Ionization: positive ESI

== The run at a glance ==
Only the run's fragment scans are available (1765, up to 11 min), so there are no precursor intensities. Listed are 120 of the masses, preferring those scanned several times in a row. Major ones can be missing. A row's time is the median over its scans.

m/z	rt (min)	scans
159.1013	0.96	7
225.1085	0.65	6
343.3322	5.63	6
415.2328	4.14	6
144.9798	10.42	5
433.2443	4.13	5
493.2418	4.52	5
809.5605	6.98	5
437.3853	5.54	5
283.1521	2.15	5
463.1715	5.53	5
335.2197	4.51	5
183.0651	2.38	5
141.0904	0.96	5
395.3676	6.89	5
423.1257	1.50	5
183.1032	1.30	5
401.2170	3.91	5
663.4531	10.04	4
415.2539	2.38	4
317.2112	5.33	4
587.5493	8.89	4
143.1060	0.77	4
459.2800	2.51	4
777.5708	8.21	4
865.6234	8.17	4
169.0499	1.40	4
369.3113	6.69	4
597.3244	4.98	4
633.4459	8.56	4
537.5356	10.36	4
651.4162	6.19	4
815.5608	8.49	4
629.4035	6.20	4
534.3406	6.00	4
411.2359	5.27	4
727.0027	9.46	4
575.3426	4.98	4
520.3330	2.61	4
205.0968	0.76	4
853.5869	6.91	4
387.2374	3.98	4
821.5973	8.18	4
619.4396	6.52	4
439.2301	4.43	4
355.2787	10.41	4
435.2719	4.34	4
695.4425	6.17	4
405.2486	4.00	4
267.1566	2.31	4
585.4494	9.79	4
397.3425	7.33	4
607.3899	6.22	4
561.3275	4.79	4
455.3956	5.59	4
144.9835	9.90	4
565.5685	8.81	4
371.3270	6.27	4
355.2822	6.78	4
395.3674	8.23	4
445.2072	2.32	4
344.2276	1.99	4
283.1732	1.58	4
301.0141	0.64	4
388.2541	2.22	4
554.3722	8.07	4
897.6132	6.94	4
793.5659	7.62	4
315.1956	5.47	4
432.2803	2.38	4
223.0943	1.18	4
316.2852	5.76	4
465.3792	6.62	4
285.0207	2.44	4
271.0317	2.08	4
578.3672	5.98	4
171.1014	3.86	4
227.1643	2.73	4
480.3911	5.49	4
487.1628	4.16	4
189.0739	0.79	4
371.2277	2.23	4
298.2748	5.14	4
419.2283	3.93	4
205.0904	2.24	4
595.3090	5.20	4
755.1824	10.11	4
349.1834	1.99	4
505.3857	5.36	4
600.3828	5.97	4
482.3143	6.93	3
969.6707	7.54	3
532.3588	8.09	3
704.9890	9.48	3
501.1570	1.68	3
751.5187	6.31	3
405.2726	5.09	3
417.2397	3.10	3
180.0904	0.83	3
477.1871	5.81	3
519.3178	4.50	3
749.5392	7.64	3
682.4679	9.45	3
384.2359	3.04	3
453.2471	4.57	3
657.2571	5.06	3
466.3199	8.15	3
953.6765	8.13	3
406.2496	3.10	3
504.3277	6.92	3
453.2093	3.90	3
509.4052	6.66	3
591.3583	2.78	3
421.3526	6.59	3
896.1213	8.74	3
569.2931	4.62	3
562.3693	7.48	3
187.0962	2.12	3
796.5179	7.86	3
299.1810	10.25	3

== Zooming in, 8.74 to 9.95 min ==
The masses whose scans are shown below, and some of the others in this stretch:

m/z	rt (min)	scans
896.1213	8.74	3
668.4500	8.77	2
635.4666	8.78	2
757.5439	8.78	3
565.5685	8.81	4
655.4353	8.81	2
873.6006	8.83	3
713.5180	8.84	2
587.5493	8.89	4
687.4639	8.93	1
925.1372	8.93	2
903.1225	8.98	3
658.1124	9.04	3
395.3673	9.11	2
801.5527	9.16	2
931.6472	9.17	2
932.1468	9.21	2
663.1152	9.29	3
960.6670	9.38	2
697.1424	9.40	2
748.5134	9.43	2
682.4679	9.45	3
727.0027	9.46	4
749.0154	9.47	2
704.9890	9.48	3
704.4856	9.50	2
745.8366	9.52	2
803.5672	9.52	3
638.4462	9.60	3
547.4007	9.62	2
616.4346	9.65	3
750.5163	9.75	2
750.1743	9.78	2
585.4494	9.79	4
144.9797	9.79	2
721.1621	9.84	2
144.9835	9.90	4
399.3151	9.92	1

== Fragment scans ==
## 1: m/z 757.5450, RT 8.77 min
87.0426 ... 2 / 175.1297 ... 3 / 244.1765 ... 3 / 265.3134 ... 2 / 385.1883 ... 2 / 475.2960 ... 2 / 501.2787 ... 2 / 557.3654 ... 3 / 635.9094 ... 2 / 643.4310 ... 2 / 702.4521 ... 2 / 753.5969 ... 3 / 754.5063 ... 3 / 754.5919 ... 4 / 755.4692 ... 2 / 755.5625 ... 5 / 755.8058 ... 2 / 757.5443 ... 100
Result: Best ion formula, uncertain: C40H78NaO11+. Another ion of the same compound would help confirm this.

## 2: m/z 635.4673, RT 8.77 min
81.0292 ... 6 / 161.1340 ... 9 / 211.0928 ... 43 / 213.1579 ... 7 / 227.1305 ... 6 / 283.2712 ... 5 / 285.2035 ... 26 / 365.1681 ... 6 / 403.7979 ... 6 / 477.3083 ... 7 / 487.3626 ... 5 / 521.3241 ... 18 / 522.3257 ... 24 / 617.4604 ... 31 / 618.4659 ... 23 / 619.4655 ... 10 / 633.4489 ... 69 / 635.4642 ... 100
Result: Best ion formula, uncertain: C41H63O5+. This scan alone may not settle the call.

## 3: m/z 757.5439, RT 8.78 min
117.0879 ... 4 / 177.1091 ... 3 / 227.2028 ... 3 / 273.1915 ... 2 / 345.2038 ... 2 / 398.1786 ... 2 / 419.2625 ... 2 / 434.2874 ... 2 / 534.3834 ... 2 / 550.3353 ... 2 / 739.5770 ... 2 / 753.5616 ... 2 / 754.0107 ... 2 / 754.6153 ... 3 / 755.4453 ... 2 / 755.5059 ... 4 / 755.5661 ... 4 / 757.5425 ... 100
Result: Best ion formula, uncertain: C40H78NaO11+. Another ion of the same compound would help confirm this.

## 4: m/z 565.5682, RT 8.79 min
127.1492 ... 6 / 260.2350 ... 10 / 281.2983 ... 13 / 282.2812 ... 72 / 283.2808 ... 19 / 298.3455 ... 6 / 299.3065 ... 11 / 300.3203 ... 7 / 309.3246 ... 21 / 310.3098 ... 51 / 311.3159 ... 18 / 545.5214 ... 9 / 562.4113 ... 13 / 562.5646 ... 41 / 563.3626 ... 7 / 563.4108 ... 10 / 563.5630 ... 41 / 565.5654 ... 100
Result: Best ion formula, uncertain: C36H73N2O2+. This scan alone may not settle the call.

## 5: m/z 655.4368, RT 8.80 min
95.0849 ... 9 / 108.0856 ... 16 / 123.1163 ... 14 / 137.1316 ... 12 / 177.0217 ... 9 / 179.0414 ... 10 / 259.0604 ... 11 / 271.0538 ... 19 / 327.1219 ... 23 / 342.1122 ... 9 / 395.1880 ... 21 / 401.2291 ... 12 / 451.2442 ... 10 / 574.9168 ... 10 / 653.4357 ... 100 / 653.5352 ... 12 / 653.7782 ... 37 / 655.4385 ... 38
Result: Small ions: 137.1316 C10H17+, 123.1163 C9H15+, 95.0849 C7H11+.

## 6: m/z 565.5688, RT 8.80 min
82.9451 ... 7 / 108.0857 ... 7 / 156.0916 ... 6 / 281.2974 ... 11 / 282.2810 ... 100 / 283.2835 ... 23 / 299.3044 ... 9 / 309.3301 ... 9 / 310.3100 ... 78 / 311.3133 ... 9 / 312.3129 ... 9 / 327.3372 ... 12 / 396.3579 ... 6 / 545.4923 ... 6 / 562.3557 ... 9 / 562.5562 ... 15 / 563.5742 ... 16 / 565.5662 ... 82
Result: The ion is C36H73N2O2+. This scan alone may not settle the call.

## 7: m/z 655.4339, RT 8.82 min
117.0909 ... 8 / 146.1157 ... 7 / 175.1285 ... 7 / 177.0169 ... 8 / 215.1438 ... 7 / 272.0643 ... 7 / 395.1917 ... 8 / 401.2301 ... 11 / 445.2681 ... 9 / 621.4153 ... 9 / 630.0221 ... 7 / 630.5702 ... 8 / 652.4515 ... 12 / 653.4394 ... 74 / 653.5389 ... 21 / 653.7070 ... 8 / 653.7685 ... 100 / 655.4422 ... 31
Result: Small ions: 117.0909 C6H13O2+.

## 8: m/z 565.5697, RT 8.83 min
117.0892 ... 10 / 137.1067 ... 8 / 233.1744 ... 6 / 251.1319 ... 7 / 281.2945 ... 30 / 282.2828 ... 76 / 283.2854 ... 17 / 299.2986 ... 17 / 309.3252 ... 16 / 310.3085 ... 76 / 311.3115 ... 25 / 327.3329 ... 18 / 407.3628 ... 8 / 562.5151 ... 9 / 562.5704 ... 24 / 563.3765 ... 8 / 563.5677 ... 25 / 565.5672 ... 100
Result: The ion is C36H73N2O2+. This scan alone may not settle the call.

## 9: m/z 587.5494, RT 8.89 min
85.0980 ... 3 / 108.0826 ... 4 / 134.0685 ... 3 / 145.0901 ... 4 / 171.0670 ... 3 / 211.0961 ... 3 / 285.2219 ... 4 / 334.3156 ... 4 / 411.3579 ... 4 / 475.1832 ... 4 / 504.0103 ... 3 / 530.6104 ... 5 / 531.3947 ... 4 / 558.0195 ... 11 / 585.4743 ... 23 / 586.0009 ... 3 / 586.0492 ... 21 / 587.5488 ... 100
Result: Best ion formula, uncertain: C36H72N2NaO2+. Another ion of the same compound would help confirm this.

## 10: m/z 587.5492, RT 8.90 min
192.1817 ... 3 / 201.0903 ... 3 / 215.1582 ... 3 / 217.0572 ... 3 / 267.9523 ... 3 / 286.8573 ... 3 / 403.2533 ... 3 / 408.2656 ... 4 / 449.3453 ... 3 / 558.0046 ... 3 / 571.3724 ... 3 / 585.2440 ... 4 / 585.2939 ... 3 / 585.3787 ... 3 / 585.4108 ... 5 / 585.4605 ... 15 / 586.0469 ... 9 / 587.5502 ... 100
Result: Best ion formula, uncertain: C36H72N2NaO2+. Another ion of the same compound would help confirm this.

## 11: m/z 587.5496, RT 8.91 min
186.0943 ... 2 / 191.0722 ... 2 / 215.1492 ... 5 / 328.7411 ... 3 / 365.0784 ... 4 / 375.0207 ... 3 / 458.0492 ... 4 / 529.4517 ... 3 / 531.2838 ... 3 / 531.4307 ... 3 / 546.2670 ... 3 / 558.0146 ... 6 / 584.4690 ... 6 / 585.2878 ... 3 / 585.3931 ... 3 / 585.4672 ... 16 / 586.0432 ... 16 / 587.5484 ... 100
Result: Best ion formula, uncertain: C36H72N2NaO2+. Another ion of the same compound would help confirm this.

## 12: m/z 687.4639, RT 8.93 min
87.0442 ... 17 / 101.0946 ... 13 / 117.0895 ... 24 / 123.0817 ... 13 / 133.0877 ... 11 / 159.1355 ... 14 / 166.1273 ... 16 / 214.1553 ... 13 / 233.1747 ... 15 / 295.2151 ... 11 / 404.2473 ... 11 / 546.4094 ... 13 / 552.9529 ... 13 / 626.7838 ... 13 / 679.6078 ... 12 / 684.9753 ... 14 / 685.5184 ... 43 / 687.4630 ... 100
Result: Small ions: 87.0442 C4H7O2+.

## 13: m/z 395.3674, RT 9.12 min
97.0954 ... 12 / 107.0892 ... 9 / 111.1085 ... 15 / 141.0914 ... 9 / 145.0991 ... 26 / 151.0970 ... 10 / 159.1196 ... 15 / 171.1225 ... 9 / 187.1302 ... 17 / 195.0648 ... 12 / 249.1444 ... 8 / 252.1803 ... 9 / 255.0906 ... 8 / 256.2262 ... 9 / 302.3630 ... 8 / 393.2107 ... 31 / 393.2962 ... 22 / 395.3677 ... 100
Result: The ion is C29H47+. This scan alone may not settle the call. Some main peaks are unassigned, so the spectrum may be mixed.

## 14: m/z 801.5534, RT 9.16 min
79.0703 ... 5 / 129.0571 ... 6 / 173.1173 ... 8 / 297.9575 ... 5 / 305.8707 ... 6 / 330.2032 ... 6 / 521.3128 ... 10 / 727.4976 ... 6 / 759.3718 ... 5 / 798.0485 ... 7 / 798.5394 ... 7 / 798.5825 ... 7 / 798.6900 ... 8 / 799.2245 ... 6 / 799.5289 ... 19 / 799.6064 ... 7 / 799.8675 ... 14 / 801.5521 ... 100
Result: Small ions: 173.1173 C9H17O3+.

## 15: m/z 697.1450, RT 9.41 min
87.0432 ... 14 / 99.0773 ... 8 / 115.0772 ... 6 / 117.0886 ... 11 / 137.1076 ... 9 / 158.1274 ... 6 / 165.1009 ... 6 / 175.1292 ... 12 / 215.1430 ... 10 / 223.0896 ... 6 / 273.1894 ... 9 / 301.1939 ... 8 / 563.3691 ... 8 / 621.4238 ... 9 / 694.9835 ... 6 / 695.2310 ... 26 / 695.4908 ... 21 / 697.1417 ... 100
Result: Small ions: 137.1076 C8H13N2+, 87.0432 C4H7O2+.

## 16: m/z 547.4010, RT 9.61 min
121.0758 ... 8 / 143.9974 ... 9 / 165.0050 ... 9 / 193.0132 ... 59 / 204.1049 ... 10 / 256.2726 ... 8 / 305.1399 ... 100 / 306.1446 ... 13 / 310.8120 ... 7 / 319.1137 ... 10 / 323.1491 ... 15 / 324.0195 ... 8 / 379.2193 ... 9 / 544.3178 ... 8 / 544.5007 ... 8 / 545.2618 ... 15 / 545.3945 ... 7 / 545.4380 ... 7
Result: Best ion formula, uncertain: C33H55O6+.

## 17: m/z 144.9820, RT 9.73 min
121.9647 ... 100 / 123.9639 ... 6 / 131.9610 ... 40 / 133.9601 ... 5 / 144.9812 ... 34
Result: Reads as inorganic or metal-containing ion. Confidence 0.80.

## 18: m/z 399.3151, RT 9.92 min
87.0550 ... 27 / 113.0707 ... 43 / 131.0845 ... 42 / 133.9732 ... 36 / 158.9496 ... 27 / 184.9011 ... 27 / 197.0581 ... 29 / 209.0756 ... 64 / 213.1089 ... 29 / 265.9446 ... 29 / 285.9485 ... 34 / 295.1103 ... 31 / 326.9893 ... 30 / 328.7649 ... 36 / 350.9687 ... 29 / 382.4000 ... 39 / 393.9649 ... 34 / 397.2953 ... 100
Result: Small ions: 113.0707 C5H9N2O+, 87.0550 C3H7N2O+.

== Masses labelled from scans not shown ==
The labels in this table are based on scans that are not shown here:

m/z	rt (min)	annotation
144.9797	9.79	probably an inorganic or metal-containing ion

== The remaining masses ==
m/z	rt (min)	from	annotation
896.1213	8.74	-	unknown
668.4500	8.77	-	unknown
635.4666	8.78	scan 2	tentatively C41H63O5+
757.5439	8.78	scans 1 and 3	tentatively C40H78NaO11+
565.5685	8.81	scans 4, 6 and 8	tentatively C36H73N2O2+
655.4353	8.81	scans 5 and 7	unknown
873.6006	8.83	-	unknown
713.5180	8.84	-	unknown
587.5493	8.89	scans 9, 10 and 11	tentatively C36H72N2NaO2+
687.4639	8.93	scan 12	unknown
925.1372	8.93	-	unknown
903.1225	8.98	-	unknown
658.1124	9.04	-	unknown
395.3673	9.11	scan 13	probably C29H47+ (the spectrum may be mixed)
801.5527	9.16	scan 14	unknown
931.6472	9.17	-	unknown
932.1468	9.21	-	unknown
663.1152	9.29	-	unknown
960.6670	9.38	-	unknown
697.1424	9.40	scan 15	unknown
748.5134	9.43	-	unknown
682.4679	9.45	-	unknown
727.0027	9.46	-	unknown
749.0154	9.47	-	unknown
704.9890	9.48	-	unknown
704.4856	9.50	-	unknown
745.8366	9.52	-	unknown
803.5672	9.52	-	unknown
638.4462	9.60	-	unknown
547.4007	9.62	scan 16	tentatively C33H55O6+
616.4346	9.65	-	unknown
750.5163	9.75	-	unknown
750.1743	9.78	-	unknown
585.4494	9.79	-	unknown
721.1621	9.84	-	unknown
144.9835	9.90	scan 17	probably an inorganic or metal-containing ion
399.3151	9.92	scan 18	unknown